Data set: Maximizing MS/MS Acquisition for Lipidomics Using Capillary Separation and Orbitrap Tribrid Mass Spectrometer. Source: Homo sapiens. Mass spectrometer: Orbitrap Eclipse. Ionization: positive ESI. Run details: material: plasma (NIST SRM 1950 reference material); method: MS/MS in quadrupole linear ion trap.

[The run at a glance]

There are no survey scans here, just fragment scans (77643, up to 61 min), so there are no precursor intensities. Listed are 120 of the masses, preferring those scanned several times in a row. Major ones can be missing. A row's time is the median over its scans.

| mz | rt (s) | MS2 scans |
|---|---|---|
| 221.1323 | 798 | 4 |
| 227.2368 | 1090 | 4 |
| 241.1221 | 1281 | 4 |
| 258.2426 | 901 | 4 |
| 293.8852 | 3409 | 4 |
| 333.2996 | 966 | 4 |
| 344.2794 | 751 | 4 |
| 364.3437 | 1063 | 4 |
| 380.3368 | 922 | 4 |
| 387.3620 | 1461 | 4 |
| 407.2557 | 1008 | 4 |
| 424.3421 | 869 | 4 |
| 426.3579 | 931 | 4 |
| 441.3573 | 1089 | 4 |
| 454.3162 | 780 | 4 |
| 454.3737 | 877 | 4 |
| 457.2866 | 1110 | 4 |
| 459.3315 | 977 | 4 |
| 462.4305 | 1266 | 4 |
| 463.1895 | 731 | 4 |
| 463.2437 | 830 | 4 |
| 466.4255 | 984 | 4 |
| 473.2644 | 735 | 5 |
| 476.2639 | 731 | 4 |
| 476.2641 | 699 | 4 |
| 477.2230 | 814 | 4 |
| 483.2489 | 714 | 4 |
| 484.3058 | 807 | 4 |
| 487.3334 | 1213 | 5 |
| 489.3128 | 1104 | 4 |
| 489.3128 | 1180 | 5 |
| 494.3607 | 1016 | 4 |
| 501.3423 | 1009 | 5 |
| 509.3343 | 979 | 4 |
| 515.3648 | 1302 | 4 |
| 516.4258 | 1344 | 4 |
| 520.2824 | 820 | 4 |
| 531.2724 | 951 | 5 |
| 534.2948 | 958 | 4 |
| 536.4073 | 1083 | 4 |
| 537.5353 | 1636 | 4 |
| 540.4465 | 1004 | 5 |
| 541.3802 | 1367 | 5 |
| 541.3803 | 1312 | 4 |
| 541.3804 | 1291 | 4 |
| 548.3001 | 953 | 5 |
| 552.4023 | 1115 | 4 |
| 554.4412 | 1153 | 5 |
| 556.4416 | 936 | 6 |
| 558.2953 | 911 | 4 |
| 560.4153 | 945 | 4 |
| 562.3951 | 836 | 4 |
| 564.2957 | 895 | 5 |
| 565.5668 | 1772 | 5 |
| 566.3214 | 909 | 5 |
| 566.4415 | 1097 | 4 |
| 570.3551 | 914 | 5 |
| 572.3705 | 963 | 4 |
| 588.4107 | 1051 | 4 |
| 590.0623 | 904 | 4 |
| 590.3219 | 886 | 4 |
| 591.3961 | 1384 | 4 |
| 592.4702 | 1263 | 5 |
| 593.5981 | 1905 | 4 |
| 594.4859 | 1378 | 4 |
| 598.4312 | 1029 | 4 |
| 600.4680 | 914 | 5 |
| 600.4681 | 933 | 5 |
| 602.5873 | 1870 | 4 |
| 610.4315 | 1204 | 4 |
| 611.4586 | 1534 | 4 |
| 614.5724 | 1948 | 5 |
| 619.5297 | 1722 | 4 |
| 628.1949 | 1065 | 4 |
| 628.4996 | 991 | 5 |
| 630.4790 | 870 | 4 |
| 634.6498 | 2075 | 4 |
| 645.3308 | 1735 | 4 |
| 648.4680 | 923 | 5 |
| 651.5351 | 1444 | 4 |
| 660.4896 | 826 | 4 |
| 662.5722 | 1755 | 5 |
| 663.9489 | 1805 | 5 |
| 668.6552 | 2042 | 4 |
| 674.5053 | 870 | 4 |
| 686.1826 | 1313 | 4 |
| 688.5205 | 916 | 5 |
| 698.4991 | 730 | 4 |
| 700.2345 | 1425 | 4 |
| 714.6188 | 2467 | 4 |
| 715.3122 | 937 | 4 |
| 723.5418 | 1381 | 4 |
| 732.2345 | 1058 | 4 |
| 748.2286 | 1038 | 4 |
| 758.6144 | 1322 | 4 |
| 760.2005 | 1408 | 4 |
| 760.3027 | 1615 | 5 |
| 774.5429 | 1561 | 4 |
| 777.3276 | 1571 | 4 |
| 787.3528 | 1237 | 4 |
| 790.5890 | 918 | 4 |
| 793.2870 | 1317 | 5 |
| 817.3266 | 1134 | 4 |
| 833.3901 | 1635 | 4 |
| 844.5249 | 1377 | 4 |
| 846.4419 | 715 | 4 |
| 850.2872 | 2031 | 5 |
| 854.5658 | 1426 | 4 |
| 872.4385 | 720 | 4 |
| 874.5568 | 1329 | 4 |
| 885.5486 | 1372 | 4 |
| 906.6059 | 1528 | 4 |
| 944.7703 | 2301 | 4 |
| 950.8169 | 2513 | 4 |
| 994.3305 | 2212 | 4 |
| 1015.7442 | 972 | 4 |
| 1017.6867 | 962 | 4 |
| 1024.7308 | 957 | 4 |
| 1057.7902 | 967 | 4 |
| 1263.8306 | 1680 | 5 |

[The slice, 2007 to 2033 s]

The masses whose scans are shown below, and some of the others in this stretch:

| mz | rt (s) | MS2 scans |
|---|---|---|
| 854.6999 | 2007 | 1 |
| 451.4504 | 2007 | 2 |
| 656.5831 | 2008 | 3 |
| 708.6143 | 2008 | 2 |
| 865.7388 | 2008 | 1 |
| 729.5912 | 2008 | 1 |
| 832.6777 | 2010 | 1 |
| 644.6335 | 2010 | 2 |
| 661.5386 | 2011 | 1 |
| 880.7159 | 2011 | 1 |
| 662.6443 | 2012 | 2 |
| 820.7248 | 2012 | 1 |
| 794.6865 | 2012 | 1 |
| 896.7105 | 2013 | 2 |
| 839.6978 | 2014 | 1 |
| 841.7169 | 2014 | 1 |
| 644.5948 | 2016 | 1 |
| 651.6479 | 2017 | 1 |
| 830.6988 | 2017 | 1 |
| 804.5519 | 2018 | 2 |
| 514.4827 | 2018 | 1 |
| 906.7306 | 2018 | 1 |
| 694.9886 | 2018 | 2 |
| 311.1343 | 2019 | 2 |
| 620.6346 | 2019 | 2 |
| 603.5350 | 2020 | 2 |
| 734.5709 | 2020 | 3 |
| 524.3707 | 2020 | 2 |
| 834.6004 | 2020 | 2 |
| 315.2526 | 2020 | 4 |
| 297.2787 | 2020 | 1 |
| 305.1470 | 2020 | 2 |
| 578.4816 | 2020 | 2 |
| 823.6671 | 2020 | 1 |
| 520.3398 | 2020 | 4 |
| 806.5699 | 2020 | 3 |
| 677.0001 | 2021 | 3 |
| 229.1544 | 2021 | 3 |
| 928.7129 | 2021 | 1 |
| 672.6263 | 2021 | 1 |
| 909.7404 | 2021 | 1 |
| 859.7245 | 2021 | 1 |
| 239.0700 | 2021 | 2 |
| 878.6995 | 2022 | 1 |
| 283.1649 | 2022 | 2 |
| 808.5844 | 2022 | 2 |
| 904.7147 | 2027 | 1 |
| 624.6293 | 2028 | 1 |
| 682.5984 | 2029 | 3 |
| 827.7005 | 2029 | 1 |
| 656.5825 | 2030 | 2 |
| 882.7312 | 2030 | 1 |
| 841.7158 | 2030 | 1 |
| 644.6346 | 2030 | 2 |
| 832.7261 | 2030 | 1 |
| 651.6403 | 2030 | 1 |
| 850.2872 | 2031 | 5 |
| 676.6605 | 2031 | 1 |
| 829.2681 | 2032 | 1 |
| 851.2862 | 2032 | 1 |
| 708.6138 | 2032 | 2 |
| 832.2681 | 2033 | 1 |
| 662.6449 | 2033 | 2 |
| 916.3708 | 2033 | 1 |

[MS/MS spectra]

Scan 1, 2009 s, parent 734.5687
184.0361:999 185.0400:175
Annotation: Best ion formula, uncertain: C40H81NO8P+. Estimated probability 0.65.
Assigned peaks:
- m/z 184.0361 C4H11NO5P+

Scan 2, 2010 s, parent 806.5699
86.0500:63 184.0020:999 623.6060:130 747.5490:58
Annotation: Ion C46H81NO8P+, likely [M+H]+ of C46H80NO8P; structure open. Estimated probability 0.73.

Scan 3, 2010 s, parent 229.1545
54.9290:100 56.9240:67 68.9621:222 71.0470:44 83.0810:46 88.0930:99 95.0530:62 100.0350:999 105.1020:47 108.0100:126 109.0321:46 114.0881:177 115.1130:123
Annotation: Best ion formula, uncertain: C11H21N2O3+. A better scan would help confirm this. Some main peaks are unassigned, so the spectrum may be mixed.

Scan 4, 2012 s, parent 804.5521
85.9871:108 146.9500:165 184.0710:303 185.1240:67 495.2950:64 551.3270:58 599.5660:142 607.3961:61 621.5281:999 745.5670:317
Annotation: Composition C44H80NNaO8P+; not identified further. A better scan would help confirm this.

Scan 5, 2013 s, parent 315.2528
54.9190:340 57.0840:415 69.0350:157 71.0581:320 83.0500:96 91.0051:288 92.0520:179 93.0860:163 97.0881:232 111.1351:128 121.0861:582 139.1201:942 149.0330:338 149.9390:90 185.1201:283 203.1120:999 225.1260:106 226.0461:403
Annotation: Composition C18H35O4+; not identified further. A better scan would help confirm this. Some main peaks are unassigned, so the spectrum may be mixed.

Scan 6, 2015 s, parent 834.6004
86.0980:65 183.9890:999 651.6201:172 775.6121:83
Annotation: Best ion formula, uncertain: C48H85NO8P+. A better scan would help confirm this.

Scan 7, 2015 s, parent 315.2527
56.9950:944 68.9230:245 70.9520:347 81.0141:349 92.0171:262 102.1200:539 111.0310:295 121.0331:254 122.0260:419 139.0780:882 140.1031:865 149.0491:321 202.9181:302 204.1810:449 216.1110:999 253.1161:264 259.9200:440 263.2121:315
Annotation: Composition C18H35O4+; not identified further. A better scan would help confirm this. Some main peaks are unassigned, so the spectrum may be mixed.

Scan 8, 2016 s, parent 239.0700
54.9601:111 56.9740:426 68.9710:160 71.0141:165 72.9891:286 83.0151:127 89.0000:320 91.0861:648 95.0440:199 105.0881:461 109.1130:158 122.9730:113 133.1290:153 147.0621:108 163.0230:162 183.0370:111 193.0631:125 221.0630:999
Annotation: Best ion formula, uncertain: C15H11O3+.

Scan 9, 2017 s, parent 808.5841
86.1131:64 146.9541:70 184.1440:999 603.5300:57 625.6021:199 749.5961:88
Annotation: Best ion formula, uncertain: C46H83NO8P+.

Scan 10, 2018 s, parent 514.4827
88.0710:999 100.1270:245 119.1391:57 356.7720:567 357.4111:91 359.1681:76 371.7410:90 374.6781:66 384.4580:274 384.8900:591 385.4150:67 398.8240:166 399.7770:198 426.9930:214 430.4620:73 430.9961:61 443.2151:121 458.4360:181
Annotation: Best ion formula, uncertain: C31H64NO4+. Some main peaks are unassigned, so the spectrum may be mixed.

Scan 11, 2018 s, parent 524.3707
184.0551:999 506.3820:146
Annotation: Best ion formula, uncertain: C26H55NO7P+. A better scan would help confirm this. Some main peaks are unassigned, so the spectrum may be mixed.

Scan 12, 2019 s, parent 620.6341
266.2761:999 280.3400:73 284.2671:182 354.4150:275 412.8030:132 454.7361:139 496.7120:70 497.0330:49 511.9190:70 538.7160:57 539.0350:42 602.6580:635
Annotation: Composition C41H82NO2+; not identified further. A better scan would help confirm this. Some main peaks are unassigned, so the spectrum may be mixed.

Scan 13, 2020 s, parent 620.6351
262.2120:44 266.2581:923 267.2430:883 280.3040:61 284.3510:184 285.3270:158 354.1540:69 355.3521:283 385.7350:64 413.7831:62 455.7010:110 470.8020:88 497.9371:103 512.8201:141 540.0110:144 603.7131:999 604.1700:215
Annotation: Composition C41H82NO2+; not identified further. A better scan would help confirm this. Some main peaks are unassigned, so the spectrum may be mixed.

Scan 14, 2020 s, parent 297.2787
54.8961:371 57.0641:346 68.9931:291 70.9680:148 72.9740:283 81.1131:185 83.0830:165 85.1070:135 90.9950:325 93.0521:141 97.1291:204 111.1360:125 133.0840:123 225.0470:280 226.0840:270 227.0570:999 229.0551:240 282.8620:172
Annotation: Best ion formula, uncertain: C19H37O2+. Some main peaks are unassigned, so the spectrum may be mixed.

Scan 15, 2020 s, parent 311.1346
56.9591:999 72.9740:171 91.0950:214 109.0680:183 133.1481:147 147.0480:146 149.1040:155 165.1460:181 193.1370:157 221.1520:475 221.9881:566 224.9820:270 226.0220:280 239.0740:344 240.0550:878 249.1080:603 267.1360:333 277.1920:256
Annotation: Likely siloxane background ion. A better scan would help confirm this. Estimated probability 0.93.

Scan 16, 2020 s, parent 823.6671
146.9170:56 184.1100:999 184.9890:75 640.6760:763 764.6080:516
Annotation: Best ion formula, uncertain: C46H93N2NaO6P+. A better scan would help confirm this. Estimated probability 0.73.
Assigned peaks:
- m/z 640.6760 C45H86N+

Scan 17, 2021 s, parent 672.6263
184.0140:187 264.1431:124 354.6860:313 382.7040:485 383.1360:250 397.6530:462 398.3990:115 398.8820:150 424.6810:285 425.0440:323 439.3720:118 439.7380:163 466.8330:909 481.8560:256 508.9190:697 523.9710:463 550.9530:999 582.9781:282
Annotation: Likely inorganic or metal-containing ion. Estimated probability 0.65.

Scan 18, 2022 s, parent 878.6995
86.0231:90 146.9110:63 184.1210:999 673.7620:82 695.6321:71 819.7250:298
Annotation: Best ion formula, uncertain: C52H97NO7P+. Another ion of the same compound would help confirm this. Some main peaks are unassigned, so the spectrum may be mixed.

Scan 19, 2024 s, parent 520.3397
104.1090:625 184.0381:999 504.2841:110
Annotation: Likely the lipid LPC 18:2 (C26H50NO7P, [M+H]+). Estimated probability 0.74.
Assigned peaks:
- m/z 184.0381 C11H6NO2+

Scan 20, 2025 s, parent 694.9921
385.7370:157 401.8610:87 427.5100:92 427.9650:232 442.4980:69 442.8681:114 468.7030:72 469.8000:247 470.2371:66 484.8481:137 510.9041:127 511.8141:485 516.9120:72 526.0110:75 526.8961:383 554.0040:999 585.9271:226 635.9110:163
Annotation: Likely inorganic or metal-containing ion. Estimated probability 0.65.

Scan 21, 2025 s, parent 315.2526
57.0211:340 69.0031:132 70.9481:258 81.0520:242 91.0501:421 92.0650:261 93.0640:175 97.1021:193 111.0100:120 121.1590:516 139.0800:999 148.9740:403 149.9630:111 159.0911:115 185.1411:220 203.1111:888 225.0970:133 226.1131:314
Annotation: Composition C18H35O4+; not identified further. A better scan would help confirm this. Some main peaks are unassigned, so the spectrum may be mixed.

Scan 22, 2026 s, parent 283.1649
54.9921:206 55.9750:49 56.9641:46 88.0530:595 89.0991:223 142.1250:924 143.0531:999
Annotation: Best ion formula, uncertain: C14H23N2O4+. A better scan would help confirm this. Some main peaks are unassigned, so the spectrum may be mixed.

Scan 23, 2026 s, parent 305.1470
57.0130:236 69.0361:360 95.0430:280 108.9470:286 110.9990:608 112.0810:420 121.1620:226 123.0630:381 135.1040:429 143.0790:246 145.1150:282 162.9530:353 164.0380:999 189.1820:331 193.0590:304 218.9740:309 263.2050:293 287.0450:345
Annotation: Best ion formula, uncertain: C14H22N2NaO4+. Another ion of the same compound would help confirm this.

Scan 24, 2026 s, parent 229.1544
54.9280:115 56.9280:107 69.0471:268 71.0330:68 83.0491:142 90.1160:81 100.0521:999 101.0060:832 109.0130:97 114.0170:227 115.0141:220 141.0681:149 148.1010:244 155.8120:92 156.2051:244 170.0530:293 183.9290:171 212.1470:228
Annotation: Best ion formula, uncertain: C11H21N2O3+. A better scan would help confirm this. Some main peaks are unassigned, so the spectrum may be mixed.

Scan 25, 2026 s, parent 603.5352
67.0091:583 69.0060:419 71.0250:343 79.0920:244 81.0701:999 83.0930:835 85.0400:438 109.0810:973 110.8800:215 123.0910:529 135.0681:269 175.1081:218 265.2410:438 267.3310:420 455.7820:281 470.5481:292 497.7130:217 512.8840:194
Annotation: Best ion formula, uncertain: C39H71O4+.

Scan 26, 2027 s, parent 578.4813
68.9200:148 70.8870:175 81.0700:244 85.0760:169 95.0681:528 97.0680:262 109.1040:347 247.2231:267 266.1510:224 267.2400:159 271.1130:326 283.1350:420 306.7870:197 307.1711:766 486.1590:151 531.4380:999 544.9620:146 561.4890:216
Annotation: Unassigned.

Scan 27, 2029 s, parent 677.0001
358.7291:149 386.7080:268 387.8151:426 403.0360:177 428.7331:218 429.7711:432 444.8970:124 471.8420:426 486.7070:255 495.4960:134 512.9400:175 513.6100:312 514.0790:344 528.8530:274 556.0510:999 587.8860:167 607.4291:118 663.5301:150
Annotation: Likely inorganic or metal-containing ion. Estimated probability 0.65.

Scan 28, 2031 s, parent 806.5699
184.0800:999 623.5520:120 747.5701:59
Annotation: Best ion formula, uncertain: C46H81NO8P+. A better scan would help confirm this.

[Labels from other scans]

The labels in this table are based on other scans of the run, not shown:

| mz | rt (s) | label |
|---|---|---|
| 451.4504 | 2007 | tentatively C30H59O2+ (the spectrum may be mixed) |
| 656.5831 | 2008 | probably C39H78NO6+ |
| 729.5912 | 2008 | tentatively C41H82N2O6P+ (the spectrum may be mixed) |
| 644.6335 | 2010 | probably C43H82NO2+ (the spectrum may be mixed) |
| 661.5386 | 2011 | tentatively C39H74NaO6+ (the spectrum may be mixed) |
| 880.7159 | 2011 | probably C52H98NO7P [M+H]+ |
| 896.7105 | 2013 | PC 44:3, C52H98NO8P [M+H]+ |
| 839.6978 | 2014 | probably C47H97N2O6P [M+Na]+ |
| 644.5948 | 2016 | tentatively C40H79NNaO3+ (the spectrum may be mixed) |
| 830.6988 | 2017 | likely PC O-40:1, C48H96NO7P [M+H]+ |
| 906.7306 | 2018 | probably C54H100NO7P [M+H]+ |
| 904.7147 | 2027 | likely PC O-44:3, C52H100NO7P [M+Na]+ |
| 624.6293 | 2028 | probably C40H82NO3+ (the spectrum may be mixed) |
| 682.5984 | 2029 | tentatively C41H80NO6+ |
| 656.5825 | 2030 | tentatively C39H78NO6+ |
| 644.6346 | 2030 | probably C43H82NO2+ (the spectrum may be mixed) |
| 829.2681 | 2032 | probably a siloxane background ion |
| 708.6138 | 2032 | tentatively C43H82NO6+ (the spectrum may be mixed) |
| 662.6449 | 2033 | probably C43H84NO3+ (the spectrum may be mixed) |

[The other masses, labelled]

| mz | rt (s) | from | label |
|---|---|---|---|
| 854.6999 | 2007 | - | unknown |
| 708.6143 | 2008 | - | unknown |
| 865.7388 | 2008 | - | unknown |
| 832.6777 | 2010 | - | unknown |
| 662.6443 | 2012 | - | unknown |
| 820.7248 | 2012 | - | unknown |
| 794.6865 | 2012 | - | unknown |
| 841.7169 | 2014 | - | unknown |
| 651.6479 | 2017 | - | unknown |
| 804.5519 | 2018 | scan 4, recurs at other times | probably C44H80NNaO8P+ (perhaps background, or a peak's tail) |
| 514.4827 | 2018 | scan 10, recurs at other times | tentatively C31H64NO4+ (the spectrum may be mixed) (perhaps background, or a peak's tail) |
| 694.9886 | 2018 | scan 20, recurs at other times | probably an inorganic or metal-containing ion (perhaps background, or a peak's tail) |
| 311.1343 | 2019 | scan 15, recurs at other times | probably a siloxane background ion (perhaps background, or a peak's tail) |
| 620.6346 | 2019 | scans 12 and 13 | probably C41H82NO2+ (the spectrum may be mixed) |
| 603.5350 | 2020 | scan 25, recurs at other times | tentatively C39H71O4+ (perhaps background, or a peak's tail) |
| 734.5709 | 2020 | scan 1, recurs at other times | tentatively C40H81NO8P+ (perhaps background, or a peak's tail) |
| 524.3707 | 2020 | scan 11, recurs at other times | tentatively C26H55NO7P+ (the spectrum may be mixed) (perhaps background, or a peak's tail) |
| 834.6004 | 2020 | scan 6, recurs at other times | tentatively C48H85NO8P+ (perhaps background, or a peak's tail) |
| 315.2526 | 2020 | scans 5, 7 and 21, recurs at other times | probably C18H35O4+ (the spectrum may be mixed) (perhaps background, or a peak's tail) |
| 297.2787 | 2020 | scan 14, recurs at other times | tentatively C19H37O2+ (the spectrum may be mixed) (perhaps background, or a peak's tail) |
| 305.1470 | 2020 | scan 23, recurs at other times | tentatively C14H22N2NaO4+ (perhaps background, or a peak's tail) |
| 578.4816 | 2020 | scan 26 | unknown |
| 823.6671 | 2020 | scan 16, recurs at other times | tentatively C46H93N2NaO6P+ (perhaps background, or a peak's tail) |
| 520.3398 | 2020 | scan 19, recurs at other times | likely LPC 18:2, C26H50NO7P [M+H]+ (perhaps background, or a peak's tail) |
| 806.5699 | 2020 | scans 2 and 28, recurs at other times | probably C46H80NO8P [M+H]+ (perhaps background, or a peak's tail) |
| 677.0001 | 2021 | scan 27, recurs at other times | probably an inorganic or metal-containing ion (perhaps background, or a peak's tail) |
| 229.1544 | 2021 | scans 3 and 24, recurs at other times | tentatively C11H21N2O3+ (the spectrum may be mixed) (perhaps background, or a peak's tail) |
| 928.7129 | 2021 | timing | probably [M+Na]+ of the molecule that gives 906.7306 (C54H100NO7P) |
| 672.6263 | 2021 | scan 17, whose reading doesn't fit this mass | unknown |
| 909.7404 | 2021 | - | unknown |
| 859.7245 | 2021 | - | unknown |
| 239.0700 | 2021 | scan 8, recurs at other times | tentatively C15H11O3+ (perhaps background, or a peak's tail) |
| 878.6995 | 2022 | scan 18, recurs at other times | tentatively C52H97NO7P+ (the spectrum may be mixed) (perhaps background, or a peak's tail) |
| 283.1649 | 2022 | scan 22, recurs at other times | tentatively C14H23N2O4+ (the spectrum may be mixed) (perhaps background, or a peak's tail) |
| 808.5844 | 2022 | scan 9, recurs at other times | tentatively C46H83NO8P+ (perhaps background, or a peak's tail) |
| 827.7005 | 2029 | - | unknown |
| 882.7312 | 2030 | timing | probably [M+H]+ of the molecule that gives 904.7147 (likely PC O-44:3) |
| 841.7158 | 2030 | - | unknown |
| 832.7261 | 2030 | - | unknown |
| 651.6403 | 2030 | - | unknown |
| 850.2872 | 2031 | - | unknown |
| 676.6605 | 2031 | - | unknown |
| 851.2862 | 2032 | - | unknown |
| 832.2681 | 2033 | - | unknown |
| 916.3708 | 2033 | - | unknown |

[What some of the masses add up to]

- At 2018 s, 2 masses probably come from one molecule, C54H100NO7P: 906.7306 [M+H]+ and 928.7129 [M+Na]+.
- At 2027 s, 2 masses probably come from one molecule, likely PC O-44:3 (C52H100NO7P): 904.7147 [M+Na]+ and 882.7312 [M+H]+.